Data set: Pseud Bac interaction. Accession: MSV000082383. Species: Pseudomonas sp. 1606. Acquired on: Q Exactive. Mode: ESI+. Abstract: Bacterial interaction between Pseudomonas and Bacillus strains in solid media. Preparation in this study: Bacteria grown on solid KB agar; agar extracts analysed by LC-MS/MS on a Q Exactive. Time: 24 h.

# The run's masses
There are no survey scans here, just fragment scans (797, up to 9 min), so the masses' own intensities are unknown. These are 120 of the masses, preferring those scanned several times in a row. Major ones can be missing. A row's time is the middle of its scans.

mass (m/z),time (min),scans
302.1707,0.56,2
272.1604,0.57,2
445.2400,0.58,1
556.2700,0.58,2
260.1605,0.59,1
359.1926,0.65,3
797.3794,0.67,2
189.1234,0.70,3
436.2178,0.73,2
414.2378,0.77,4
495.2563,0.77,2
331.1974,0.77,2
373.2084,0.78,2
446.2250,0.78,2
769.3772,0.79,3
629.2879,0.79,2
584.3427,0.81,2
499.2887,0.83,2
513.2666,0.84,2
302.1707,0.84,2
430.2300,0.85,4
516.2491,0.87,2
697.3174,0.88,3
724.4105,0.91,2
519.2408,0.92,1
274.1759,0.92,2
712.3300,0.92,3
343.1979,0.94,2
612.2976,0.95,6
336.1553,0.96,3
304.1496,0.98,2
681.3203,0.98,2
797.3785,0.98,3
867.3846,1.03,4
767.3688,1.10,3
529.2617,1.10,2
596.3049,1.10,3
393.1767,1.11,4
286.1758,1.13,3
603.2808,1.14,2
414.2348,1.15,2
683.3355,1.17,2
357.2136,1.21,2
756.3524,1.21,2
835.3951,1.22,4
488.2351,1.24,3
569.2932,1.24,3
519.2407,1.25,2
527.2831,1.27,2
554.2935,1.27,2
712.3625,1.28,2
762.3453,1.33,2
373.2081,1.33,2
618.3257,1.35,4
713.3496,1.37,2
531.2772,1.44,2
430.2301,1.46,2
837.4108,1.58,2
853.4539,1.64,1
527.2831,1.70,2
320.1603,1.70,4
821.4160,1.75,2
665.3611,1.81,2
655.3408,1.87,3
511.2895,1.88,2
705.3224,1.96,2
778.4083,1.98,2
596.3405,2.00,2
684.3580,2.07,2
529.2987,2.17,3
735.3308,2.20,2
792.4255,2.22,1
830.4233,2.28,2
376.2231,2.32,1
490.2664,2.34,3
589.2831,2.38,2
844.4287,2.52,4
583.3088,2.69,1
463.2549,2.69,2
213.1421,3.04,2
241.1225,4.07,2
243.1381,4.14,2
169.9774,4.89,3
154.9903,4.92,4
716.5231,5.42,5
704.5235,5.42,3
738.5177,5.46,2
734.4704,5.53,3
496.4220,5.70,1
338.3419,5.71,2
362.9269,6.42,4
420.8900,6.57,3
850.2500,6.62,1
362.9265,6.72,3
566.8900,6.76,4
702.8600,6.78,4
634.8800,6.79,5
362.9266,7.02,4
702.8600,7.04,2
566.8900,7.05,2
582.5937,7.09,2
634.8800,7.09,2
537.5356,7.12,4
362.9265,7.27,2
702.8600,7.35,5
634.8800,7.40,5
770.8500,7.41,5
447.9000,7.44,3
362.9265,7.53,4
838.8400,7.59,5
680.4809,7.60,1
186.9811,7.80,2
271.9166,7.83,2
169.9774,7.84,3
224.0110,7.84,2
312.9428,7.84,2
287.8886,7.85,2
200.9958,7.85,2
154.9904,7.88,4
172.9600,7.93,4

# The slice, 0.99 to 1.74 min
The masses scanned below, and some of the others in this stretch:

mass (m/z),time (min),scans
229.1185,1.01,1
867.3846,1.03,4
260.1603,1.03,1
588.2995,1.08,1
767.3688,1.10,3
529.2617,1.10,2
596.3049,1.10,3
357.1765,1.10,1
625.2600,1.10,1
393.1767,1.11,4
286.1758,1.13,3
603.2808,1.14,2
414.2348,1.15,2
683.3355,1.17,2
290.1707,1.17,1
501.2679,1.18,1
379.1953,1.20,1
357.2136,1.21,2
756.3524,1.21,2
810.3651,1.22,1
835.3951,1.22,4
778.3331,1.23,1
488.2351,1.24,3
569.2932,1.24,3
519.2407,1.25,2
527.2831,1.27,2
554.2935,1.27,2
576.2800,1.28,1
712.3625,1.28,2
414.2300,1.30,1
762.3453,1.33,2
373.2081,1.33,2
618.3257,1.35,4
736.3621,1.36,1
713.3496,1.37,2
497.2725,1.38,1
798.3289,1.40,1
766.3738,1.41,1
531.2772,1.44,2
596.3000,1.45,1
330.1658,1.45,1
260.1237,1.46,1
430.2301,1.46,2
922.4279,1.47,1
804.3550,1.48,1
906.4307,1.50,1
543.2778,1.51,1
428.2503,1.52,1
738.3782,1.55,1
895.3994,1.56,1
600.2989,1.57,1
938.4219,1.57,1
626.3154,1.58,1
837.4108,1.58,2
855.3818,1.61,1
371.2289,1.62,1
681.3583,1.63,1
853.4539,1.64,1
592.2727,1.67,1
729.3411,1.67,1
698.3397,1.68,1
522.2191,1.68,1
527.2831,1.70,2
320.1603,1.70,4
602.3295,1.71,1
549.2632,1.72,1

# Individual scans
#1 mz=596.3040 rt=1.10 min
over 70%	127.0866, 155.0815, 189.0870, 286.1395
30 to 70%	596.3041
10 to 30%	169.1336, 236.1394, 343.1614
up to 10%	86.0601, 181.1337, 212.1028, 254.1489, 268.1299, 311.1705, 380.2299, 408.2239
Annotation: C26H42N7O9+; most likely C26H41N7O9 as [M+H]+. No structure assigned. (p = 0.85).
Peak assignments: m/z 596.3041 C26H42N7O9+ (precursor) | m/z 380.2299 C18H30N5O4+ | m/z 343.1614 C14H23N4O6+ | m/z 286.1395 C12H20N3O5+ | m/z 236.1394 C12H18N3O2+ | m/z 212.1028 C9H14N3O3+ | m/z 189.0870 C7H13N2O4+ | m/z 181.1337 C10H17N2O+ | m/z 169.1336 C9H17N2O+ | m/z 86.0601 C4H8NO+
Possible structures for C26H41N7O9 [M+H]+ (probability): CC(C)C(NC(=O)C1CCCN1C(=O)CN)C(=O)NCC(=O)N1CCCC1C(=O)N1CC(O)CC1C(=O)NCC(=O)O (in silico) 13% | not listed 87%

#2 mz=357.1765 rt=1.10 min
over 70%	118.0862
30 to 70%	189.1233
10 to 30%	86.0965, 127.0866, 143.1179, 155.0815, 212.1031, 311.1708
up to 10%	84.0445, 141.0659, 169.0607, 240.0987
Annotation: C15H25N4O6+; most likely C15H24N4O6 as [M+H]+. No structure assigned. (p = 0.80).
Peak assignments: m/z 311.1708 C14H23N4O4+ (CH2O2 lost) | m/z 240.0987 C10H14N3O4+ (C5H11NO2 lost) | m/z 212.1031 C9H14N3O3+ (C6H11NO3 lost) | m/z 189.1233 C8H17N2O3+ (C7H8N2O3 lost) | m/z 169.0607 C7H9N2O3+ (C8H16N2O3 lost) | m/z 143.1179 C7H15N2O+ | m/z 141.0659 C6H9N2O2+ | m/z 118.0862 C5H12NO2+ | m/z 86.0965 C5H12N+ | m/z 84.0445 C4H6NO+
Possible structures (probability): CC(NC(=O)CNC(=O)C1CCC(=O)N1)C(=O)NC(C(=O)O)C(C)C as [M+H]+ (in silico) 15% | CC(NC(=O)CNC(=O)C(N)CCC(=O)O)C(=O)NC(C(=O)O)C(C)C as [M+H-H2O]+ (in silico) 3% | not listed 82%

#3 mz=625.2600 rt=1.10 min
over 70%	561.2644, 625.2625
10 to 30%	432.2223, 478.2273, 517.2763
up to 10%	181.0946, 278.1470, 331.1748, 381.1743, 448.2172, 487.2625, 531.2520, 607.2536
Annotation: Ion formula probably C25H42N6NaO9S+. Another ion of the same compound would help confirm this. (p = 0.80).
Peak assignments: m/z 625.2625 C25H42N6NaO9S+ (precursor) | m/z 607.2536 C25H40N6NaO8S+ (H2O lost) | m/z 561.2644 C24H38N6NaO8+ (CH4OS lost) | m/z 531.2520 C23H36N6NaO7+ (C2H6O2S lost) | m/z 478.2273 C20H33N5NaO7+ (C5H9NO2S lost) | m/z 448.2172 C19H31N5NaO6+ (C6H11NO3S lost) | m/z 181.0946 C7H14N2NaO2+

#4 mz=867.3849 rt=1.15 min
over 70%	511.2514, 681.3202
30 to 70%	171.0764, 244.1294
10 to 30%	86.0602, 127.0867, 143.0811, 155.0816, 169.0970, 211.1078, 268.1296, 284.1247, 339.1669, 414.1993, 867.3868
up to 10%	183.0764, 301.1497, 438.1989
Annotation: Ion formula probably C36H55N10O15+. (p = 0.54).
Peak assignments: m/z 867.3868 C36H55N10O15+ (precursor) | m/z 244.1294 C10H18N3O4+ | m/z 211.1078 C10H15N2O3+ | m/z 183.0764 C8H11N2O3+ | m/z 171.0764 C7H11N2O3+ | m/z 169.0970 C8H13N2O2+ | m/z 143.0811 C6H11N2O2+ | m/z 86.0602 C4H8NO+

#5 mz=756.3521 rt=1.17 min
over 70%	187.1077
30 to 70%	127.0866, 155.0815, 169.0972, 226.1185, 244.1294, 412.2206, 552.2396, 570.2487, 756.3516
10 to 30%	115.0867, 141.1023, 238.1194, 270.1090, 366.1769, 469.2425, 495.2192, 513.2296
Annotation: Ion formula probably C31H50N9O13+. (p = 0.56).
Peak assignments: m/z 756.3516 C31H50N9O13+ (precursor) | m/z 570.2487 C18H36N9O12+ (C13H14O lost) | m/z 244.1294 C10H18N3O4+ | m/z 238.1194 C11H16N3O3+ | m/z 226.1185 C10H16N3O3+ | m/z 187.1077 C8H15N2O3+ | m/z 169.0972 C8H13N2O2+ | m/z 141.1023 C7H13N2O+ | m/z 115.0867 C5H11N2O+

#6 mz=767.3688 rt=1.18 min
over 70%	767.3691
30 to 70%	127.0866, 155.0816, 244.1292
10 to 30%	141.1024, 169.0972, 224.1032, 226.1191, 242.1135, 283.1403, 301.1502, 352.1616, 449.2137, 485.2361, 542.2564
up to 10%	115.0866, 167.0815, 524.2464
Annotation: C32H51N10O12+; most likely C32H50N10O12 as [M+H]+. No structure assigned. (p = 0.71).
Peak assignments: m/z 767.3691 C32H51N10O12+ (precursor) | m/z 542.2564 C22H36N7O9+ | m/z 283.1403 C12H19N4O4+ | m/z 244.1292 C10H18N3O4+ | m/z 242.1135 C10H16N3O4+ | m/z 226.1191 C10H16N3O3+ | m/z 224.1032 C10H14N3O3+ | m/z 169.0972 C8H13N2O2+ | m/z 167.0815 C8H11N2O2+ | m/z 141.1024 C7H13N2O+ | m/z 115.0866 C5H11N2O+
Possible structures for C32H50N10O12 [M+H]+ (probability): CC(NC(=O)C1CCCN1C(=O)CN)C(=O)NCC(=O)N1CCCC1C(=O)NC(CO)C(=O)NCC(=O)N1CCCC1C(=O)NC(C)C(=O)NCC(=O)O (in silico) 12% | not listed 88%

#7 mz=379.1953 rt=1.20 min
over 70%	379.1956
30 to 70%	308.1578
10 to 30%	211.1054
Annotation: Ion formula probably C16H28N4NaO5+. (p = 0.66).
Peak assignments: m/z 379.1956 C16H28N4NaO5+ (precursor) | m/z 308.1578 C13H23N3NaO4+ (C3H5NO lost) | m/z 211.1054 C8H16N2NaO3+ (C8H12N2O2 lost)

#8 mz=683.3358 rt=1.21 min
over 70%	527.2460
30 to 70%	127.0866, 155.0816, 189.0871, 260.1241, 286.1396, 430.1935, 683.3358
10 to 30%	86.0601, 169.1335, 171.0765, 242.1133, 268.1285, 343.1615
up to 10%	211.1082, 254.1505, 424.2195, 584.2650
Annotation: C29H47N8O11+; most likely C29H46N8O11 as [M+H]+. No structure assigned. (p = 0.85).
Peak assignments: m/z 683.3358 C29H47N8O11+ (precursor) | m/z 527.2460 C22H35N6O9+ (C7H12N2O2 lost) | m/z 430.1935 C17H28N5O8+ | m/z 424.2195 C19H30N5O6+ | m/z 286.1396 C12H20N3O5+ | m/z 268.1285 C12H18N3O4+ | m/z 260.1241 C10H18N3O5+ | m/z 254.1505 C12H20N3O3+ | m/z 242.1133 C10H16N3O4+ | m/z 211.1082 C10H15N2O3+ | m/z 189.0871 C7H13N2O4+ | m/z 171.0765 C7H11N2O3+ | m/z 169.1335 C9H17N2O+ | m/z 86.0601 C4H8NO+

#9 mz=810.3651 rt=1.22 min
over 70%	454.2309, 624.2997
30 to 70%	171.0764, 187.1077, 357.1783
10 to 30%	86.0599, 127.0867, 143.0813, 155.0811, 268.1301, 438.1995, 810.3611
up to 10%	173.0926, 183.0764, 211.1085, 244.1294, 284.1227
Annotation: C34H52N9O14+; most likely C34H51N9O14 as [M+H]+. No structure assigned. (p = 0.76).
Peak assignments: m/z 810.3611 C34H52N9O14+ (precursor) | m/z 244.1294 C10H18N3O4+ | m/z 211.1085 C10H15N2O3+ | m/z 187.1077 C8H15N2O3+ | m/z 183.0764 C8H11N2O3+ | m/z 173.0926 C7H13N2O3+ | m/z 171.0764 C7H11N2O3+ | m/z 143.0813 C6H11N2O2+ | m/z 86.0599 C4H8NO+
Possible structures for C34H51N9O14 [M+H]+ (probability): CC(NC(=O)C1CCCN1C(=O)CNC(=O)C1CC(O)CN1C(=O)C1CCCN1C(=O)CNC(=O)C1CC(O)CN1C(=O)C(CCC(=O)O)NC(=O)CN)C(=O)O (in silico) 14% | not listed 86%

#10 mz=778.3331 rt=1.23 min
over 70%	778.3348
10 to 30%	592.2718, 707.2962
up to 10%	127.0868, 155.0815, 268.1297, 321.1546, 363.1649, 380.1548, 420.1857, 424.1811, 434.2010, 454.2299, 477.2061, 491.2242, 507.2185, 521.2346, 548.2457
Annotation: Unknown.

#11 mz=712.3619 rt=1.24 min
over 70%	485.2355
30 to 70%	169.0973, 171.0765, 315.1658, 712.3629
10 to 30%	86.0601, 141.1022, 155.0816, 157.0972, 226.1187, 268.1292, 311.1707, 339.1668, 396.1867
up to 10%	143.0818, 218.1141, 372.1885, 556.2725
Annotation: Candidate ion formulas, none certain: C29H54N5O15+, score 0.10. Small ions: 171.0765 C7H11N2O3+, 169.0973 C8H13N2O2+, 157.0972 C7H13N2O2+, 143.0818 C6H11N2O2+, 141.1022 C7H13N2O+, 86.0601 C4H8NO+.

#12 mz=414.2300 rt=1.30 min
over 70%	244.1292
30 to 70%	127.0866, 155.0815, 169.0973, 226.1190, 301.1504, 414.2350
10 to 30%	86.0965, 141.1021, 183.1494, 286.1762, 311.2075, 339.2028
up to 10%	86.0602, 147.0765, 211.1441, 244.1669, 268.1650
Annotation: Small ions: 169.0973 C8H13N2O2+, 147.0765 C5H11N2O3+, 141.1021 C7H13N2O+, 86.0965 C5H12N+, 86.0602 C4H8NO+. Commonly read as 86.0965 (leucine or isoleucine immonium), though other structures fit.

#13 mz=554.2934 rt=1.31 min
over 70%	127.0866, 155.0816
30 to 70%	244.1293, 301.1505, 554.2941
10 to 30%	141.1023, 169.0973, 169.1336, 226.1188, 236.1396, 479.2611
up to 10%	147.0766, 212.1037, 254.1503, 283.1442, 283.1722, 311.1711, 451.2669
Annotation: C24H40N7O8+; most likely C24H39N7O8 as [M+H]+. No structure assigned. (p = 0.84).
Peak assignments: m/z 554.2941 C24H40N7O8+ (precursor) | m/z 479.2611 C22H35N6O6+ (C2H5NO2 lost) | m/z 451.2669 C21H35N6O5+ (C3H5NO3 lost) | m/z 301.1505 C12H21N4O5+ | m/z 283.1722 C8H23N6O5+ | m/z 283.1442 C17H19N2O2+ | m/z 254.1503 C12H20N3O3+ | m/z 244.1293 C10H18N3O4+ | m/z 236.1396 C12H18N3O2+ | m/z 226.1188 C10H16N3O3+ | m/z 212.1037 C9H14N3O3+ | m/z 169.1336 C9H17N2O+ | m/z 169.0973 C8H13N2O2+ | m/z 147.0766 C5H11N2O3+ | m/z 141.1023 C7H13N2O+
Possible structures for C24H39N7O8 [M+H]+ (probability): CC(NC(=O)C1CCCN1C(=O)CNC(=O)C(NC(=O)C1CCCN1C(=O)CN)C(C)C)C(=O)NCC(=O)O (in silico) 13% | not listed 87%

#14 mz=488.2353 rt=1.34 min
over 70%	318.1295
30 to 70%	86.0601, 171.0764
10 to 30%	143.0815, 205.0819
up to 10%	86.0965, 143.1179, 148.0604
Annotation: Tentatively CC(C)CC(NC(=O)CN)C(=O)N1CC(O)CC1C(=O)NCC(=O)NC(CCC(=O)O)C(=O)O or a related isomer (C20H33N5O9, [M+H]+). (p = 0.52). Class: Carboxylic acids and derivatives.
Peak assignments: m/z 318.1295 C12H20N3O7+ (C8H14N2O2 lost) | m/z 205.0819 C7H13N2O5+ | m/z 171.0764 C7H11N2O3+ | m/z 148.0604 C5H10NO4+ | m/z 143.1179 C7H15N2O+ | m/z 143.0815 C6H11N2O2+ | m/z 86.0965 C5H12N+ | m/z 86.0601 C4H8NO+
Possible structures for C20H33N5O9 [M+H]+ (probability): CC(C)CC(NC(=O)CN)C(=O)N1CC(O)CC1C(=O)NCC(=O)NC(CCC(=O)O)C(=O)O 41% | CCC(C)C(NC(=O)CN)C(=O)N1CC(O)CC1C(=O)NCC(=O)NC(CCC(=O)O)C(=O)O (in silico) 4% | not listed 55%

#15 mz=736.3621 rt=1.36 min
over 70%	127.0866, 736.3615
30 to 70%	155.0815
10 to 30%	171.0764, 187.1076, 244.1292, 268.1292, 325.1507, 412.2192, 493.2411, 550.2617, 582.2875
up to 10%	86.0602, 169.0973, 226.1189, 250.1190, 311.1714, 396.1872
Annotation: C32H50N9O11+; most likely C32H49N9O11 as [M+H]+. No structure assigned. (p = 0.78).
Peak assignments: m/z 736.3615 C32H50N9O11+ (precursor) | m/z 582.2875 C25H40N7O9+ (C7H10N2O2 lost) | m/z 550.2617 C24H36N7O8+ (C8H14N2O3 lost) | m/z 311.1714 C14H23N4O4+ | m/z 268.1292 C12H18N3O4+ | m/z 250.1190 C12H16N3O3+ | m/z 244.1292 C10H18N3O4+ | m/z 226.1189 C10H16N3O3+ | m/z 187.1076 C8H15N2O3+ | m/z 171.0764 C7H11N2O3+ | m/z 169.0973 C8H13N2O2+ | m/z 86.0602 C4H8NO+
Possible structures for C32H49N9O11 [M+H]+ (probability): CC(NC(=O)C1CCCN1C(=O)CNC(=O)C(C)NC(=O)C1CCCN1C(=O)CNC(=O)C1CC(O)CN1C(=O)C1CCCN1C(=O)CN)C(=O)O (in silico) 16% | not listed 84%

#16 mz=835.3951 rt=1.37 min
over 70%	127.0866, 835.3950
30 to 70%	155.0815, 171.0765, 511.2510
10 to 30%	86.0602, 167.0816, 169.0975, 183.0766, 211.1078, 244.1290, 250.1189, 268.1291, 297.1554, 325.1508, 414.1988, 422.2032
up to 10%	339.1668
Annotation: C36H55N10O13+; most likely C36H54N10O13 as [M+H]+. No structure assigned. (p = 0.85).
Peak assignments: m/z 835.3950 C36H55N10O13+ (precursor) | m/z 325.1508 C14H21N4O5+ | m/z 268.1291 C12H18N3O4+ | m/z 250.1189 C12H16N3O3+ | m/z 244.1290 C10H18N3O4+ | m/z 211.1078 C10H15N2O3+ | m/z 183.0766 C8H11N2O3+ | m/z 171.0765 C7H11N2O3+ | m/z 169.0975 C8H13N2O2+ | m/z 167.0816 C8H11N2O2+ | m/z 86.0602 C4H8NO+
Possible structures for C36H54N10O13 [M+H]+ (probability): CC(NC(=O)C1CCCN1C(=O)CNC(=O)C1CC(O)CN1C(=O)C1CCCN1C(=O)CNC(=O)C1CC(O)CN1C(=O)C1CCCN1C(=O)CN)C(=O)NCC(=O)O (in silico) 18% | not listed 82%

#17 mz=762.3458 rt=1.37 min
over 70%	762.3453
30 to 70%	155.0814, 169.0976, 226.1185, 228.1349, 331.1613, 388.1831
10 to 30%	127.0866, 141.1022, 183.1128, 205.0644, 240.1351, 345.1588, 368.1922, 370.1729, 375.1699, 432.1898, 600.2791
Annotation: Ion formula probably C30H52N9O12S+. (p = 0.63).
Peak assignments: m/z 762.3453 C30H52N9O12S+ (precursor) | m/z 331.1613 C13H23N4O6+ | m/z 141.1022 C7H13N2O+

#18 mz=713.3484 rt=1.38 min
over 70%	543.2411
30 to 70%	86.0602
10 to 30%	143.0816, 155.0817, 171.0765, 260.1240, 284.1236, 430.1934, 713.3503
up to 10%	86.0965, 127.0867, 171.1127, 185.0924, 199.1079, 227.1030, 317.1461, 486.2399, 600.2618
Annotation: Small ions: 171.1127 C8H15N2O2+, 171.0765 C7H11N2O3+, 143.0816 C6H11N2O2+, 86.0965 C5H12N+, 86.0602 C4H8NO+.

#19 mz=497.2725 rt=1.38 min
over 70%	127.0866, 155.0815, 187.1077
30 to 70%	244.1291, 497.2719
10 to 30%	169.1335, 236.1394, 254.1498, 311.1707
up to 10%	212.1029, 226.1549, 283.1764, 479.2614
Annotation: Likely CC(NC(=O)C1CCCN1C(=O)CNC(=O)C(NC(=O)C1CCCN1C(=O)CN)C(C)C)C(=O)O or a close isomer (C22H36N6O7, [M+H]+). (p = 0.76).
Peak assignments: m/z 497.2719 C22H37N6O7+ (precursor) | m/z 479.2614 C22H35N6O6+ (H2O lost) | m/z 311.1707 C14H23N4O4+ (C8H14N2O3 lost) | m/z 283.1764 C13H23N4O3+ | m/z 254.1498 C12H20N3O3+ | m/z 244.1291 C10H18N3O4+ | m/z 236.1394 C12H18N3O2+ | m/z 226.1549 C11H20N3O2+ | m/z 212.1029 C9H14N3O3+ | m/z 187.1077 C8H15N2O3+ | m/z 169.1335 C9H17N2O+

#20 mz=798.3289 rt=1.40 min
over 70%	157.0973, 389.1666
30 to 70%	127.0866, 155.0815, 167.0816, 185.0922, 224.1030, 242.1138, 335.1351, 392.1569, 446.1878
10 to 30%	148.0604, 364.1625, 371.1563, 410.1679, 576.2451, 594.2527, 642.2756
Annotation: Small ions: 167.0816 C8H11N2O2+, 157.0973 C7H13N2O2+, 148.0604 C5H10NO4+.

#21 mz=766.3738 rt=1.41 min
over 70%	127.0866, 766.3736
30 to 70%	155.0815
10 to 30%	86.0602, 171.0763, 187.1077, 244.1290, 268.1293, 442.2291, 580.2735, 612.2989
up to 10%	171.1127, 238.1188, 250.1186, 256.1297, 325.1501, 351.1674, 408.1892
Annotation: C33H52N9O12+; most likely C33H51N9O12 as [M+H]+. No structure assigned. (p = 0.81).
Peak assignments: m/z 766.3736 C33H52N9O12+ (precursor) | m/z 612.2989 C26H42N7O10+ (C7H10N2O2 lost) | m/z 268.1293 C12H18N3O4+ | m/z 250.1186 C12H16N3O3+ | m/z 244.1290 C10H18N3O4+ | m/z 238.1188 C11H16N3O3+ | m/z 187.1077 C8H15N2O3+ | m/z 171.1127 C8H15N2O2+ | m/z 171.0763 C7H11N2O3+ | m/z 86.0602 C4H8NO+

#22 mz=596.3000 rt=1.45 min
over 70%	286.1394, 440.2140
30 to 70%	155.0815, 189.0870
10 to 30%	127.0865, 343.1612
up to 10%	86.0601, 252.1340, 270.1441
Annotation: Small ions: 86.0601 C4H8NO+.

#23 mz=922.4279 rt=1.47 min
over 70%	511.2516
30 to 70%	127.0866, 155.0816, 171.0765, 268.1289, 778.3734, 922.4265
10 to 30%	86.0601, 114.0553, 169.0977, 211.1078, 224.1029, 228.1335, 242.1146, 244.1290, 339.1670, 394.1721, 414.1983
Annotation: C39H60N11O15+; most likely C39H59N11O15 as [M+H]+. No structure assigned. (p = 0.75).
Peak assignments: m/z 922.4265 C39H60N11O15+ (precursor) | m/z 268.1289 C12H18N3O4+ | m/z 244.1290 C10H18N3O4+ | m/z 228.1335 C10H18N3O3+ | m/z 224.1029 C10H14N3O3+ | m/z 211.1078 C10H15N2O3+ | m/z 171.0765 C7H11N2O3+ | m/z 169.0977 C8H13N2O2+ | m/z 114.0553 C5H8NO2+ | m/z 86.0601 C4H8NO+
Possible structures for C39H59N11O15 [M+H]+ (probability): CC(NC(=O)C1CCCN1C(=O)CNC(=O)C1CC(O)CN1C(=O)C1CCCN1C(=O)CNC(=O)C1CC(O)CN1C(=O)C1CCCN1C(=O)CNC(=O)C(N)CO)C(=O)NCC(=O)O (in silico) 10% | not listed 90%

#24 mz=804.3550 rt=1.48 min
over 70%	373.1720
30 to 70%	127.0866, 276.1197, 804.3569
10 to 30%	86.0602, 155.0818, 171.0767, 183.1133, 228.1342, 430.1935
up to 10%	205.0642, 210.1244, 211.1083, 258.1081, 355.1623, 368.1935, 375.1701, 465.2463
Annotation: C32H54N9O13S+; most likely C32H53N9O13S as [M+H]+. No structure assigned. (p = 0.75).
Peak assignments: m/z 804.3569 C32H54N9O13S+ (precursor) | m/z 258.1081 C10H16N3O5+ | m/z 171.0767 C7H11N2O3+ | m/z 86.0602 C4H8NO+

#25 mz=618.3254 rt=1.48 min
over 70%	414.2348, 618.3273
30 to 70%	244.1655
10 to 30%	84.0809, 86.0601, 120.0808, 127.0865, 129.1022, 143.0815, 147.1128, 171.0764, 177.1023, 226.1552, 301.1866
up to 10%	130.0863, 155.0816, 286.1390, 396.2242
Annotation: Likely NCCCCC(NC(=O)C1CCCN1C(=O)CNC(=O)C1CC(O)CN1C(=O)C(Cc1ccccc1)NC(=O)CN)C(=O)O or a close isomer (C29H43N7O8, [M+H]+). (p = 0.75).
Peak assignments: m/z 618.3273 C29H44N7O8+ (precursor) | m/z 414.2348 C18H32N5O6+ | m/z 396.2242 C18H30N5O5+ | m/z 301.1866 C13H25N4O4+ | m/z 286.1390 C12H20N3O5+ | m/z 244.1655 C11H22N3O3+ | m/z 226.1552 C11H20N3O2+ | m/z 177.1023 C10H13N2O+ | m/z 171.0764 C7H11N2O3+ | m/z 147.1128 C6H15N2O2+ | m/z 143.0815 C6H11N2O2+ | m/z 130.0863 C6H12NO2+ | m/z 129.1022 C6H13N2O+ | m/z 120.0808 C8H10N+ | m/z 86.0601 C4H8NO+ | m/z 84.0809 C5H10N+

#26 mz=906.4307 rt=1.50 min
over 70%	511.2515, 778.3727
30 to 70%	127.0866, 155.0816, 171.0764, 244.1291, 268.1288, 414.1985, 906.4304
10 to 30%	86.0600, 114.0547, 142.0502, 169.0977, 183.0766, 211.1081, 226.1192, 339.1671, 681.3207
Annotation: Ion formula probably C39H60N11O14+. (p = 0.52).
Peak assignments: m/z 906.4304 C39H60N11O14+ (precursor) | m/z 778.3727 C34H52N9O12+ (C5H8N2O2 lost) | m/z 268.1288 C12H18N3O4+ | m/z 244.1291 C10H18N3O4+ | m/z 226.1192 C10H16N3O3+ | m/z 211.1081 C10H15N2O3+ | m/z 183.0766 C8H11N2O3+ | m/z 171.0764 C7H11N2O3+ | m/z 169.0977 C8H13N2O2+ | m/z 142.0502 C6H8NO3+ | m/z 114.0547 C5H8NO2+ | m/z 86.0600 C4H8NO+

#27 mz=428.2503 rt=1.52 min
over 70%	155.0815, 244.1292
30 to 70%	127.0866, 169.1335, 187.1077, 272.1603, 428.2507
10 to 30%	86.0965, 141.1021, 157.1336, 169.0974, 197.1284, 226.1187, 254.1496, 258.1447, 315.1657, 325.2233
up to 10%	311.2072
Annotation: C19H34N5O6+; most likely C19H33N5O6 as [M+H]+. No structure assigned. (p = 0.85).
Peak assignments: m/z 428.2507 C19H34N5O6+ (precursor) | m/z 325.2233 C16H29N4O3+ (C3H5NO3 lost) | m/z 315.1657 C13H23N4O5+ (C6H11NO lost) | m/z 311.2072 C15H27N4O3+ (C4H7NO3 lost) | m/z 272.1603 C12H22N3O4+ (C7H12N2O2 lost) | m/z 258.1447 C11H20N3O4+ (C8H14N2O2 lost) | m/z 254.1496 C12H20N3O3+ (C7H14N2O3 lost) | m/z 244.1292 C10H18N3O4+ (C9H16N2O2 lost) | m/z 226.1187 C10H16N3O3+ | m/z 197.1284 C10H17N2O2+ | m/z 187.1077 C8H15N2O3+ | m/z 169.1335 C9H17N2O+ | m/z 169.0974 C8H13N2O2+ | m/z 157.1336 C8H17N2O+ | m/z 141.1021 C7H13N2O+ | m/z 86.0965 C5H12N+
Possible structures for C19H33N5O6 [M+H]+ (probability): CC(C)C(N)C(=O)N1CCCC1C(=O)NCC(=O)NC(C(=O)NCC(=O)O)C(C)C 10% | not listed 90%

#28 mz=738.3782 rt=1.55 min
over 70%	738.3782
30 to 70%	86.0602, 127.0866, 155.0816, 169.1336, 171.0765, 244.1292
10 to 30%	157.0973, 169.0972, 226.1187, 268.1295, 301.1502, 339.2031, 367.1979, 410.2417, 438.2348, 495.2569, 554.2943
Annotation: Ion formula probably C32H52N9O11+. (p = 0.74).
Peak assignments: m/z 738.3782 C32H52N9O11+ (precursor) | m/z 410.2417 C20H28N9O+ | m/z 268.1295 C12H18N3O4+ | m/z 244.1292 C10H18N3O4+ | m/z 226.1187 C10H16N3O3+ | m/z 171.0765 C7H11N2O3+ | m/z 169.1336 C9H17N2O+ | m/z 169.0972 C8H13N2O2+ | m/z 157.0973 C7H13N2O2+ | m/z 86.0602 C4H8NO+

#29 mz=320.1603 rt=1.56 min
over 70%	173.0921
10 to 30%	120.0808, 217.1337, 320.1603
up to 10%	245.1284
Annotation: Likely Phe-Pro-Gly, NC(Cc1ccccc1)C(=O)N1CCCC1C(=O)NCC(=O)O or a close isomer (C16H21N3O4, [M+H]+). (p = 0.81).
Peak assignments: m/z 320.1603 C16H22N3O4+ (precursor) | m/z 245.1284 C14H17N2O2+ (C2H5NO2 lost) | m/z 217.1337 C13H17N2O+ (C3H5NO3 lost) | m/z 173.0921 C7H13N2O3+ (C9H9NO lost) | m/z 120.0808 C8H10N+

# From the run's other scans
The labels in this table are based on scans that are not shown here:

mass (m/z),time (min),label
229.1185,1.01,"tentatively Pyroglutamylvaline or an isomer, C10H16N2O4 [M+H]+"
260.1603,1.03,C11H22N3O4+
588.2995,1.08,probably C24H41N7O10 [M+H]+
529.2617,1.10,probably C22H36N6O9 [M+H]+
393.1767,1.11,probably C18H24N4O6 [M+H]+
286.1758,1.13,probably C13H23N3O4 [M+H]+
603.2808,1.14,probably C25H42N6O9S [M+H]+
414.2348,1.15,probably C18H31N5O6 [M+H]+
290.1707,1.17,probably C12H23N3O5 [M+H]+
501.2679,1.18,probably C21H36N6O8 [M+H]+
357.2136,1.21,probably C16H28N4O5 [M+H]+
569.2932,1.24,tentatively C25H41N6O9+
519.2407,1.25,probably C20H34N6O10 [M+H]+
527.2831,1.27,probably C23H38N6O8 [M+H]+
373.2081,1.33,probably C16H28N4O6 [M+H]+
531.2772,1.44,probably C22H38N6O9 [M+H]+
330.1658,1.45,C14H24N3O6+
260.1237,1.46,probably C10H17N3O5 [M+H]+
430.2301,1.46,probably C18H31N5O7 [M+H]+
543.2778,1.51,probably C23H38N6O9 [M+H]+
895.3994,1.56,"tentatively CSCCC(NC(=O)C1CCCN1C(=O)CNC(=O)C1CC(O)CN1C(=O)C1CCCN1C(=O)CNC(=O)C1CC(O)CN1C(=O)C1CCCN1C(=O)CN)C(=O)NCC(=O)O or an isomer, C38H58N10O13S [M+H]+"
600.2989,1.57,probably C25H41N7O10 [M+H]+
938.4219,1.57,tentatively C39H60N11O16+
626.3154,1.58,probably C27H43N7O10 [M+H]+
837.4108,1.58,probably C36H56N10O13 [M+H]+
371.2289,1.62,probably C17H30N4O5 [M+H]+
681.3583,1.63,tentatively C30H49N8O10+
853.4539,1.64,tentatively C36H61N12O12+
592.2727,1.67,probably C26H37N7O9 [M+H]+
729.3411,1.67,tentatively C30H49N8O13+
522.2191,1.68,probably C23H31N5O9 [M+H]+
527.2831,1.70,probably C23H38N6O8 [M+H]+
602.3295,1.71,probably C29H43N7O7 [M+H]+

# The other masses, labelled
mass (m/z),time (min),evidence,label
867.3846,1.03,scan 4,tentatively C36H55N10O15+
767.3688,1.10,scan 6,probably C32H50N10O12 [M+H]+
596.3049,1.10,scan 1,probably C26H41N7O9 [M+H]+
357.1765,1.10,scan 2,probably C15H24N4O6 [M+H]+
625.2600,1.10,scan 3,tentatively C25H42N6NaO9S+
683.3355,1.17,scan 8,probably C29H46N8O11 [M+H]+
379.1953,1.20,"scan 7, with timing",probably [M+Na]+ of the molecule that gives 357.2136 (C16H28N4O5)
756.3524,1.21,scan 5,tentatively C31H50N9O13+
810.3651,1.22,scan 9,probably C34H51N9O14 [M+H]+
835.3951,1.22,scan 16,probably C36H54N10O13 [M+H]+
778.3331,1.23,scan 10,unknown
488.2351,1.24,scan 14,"tentatively CC(C)CC(NC(=O)CN)C(=O)N1CC(O)CC1C(=O)NCC(=O)NC(CCC(=O)O)C(=O)O or an isomer, C20H33N5O9 [M+H]+"
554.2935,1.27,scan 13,probably C24H39N7O8 [M+H]+
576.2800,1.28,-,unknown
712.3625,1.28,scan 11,unknown
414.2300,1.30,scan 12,unknown
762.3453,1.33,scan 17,tentatively C30H52N9O12S+
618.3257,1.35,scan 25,"likely NCCCCC(NC(=O)C1CCCN1C(=O)CNC(=O)C1CC(O)CN1C(=O)C(Cc1ccccc1)NC(=O)CN)C(=O)O or an isomer, C29H43N7O8 [M+H]+"
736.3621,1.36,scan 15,probably C32H49N9O11 [M+H]+
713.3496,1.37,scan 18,unknown
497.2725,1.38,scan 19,"likely CC(NC(=O)C1CCCN1C(=O)CNC(=O)C(NC(=O)C1CCCN1C(=O)CN)C(C)C)C(=O)O or an isomer, C22H36N6O7 [M+H]+"
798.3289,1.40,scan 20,unknown
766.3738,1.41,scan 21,probably C33H51N9O12 [M+H]+
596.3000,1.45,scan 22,unknown
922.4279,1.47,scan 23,probably C39H59N11O15 [M+H]+
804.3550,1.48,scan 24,probably C32H53N9O13S [M+H]+
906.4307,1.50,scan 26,tentatively C39H60N11O14+
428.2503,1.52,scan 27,probably C19H33N5O6 [M+H]+
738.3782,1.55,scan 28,tentatively C32H52N9O11+
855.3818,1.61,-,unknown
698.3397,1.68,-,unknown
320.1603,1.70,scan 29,"likely Phe-Pro-Gly or an isomer, C16H21N3O4 [M+H]+"
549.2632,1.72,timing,probably [M+Na]+ of the molecule that gives 527.2831 (C23H38N6O8)

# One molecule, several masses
- At 1.21 min, 2 masses probably come from one molecule, C16H28N4O5: 357.2136 [M+H]+ and 379.1953 [M+Na]+.
- At 1.70 min, 2 masses probably come from one molecule, C23H38N6O8: 527.2831 [M+H]+ and 549.2632 [M+Na]+.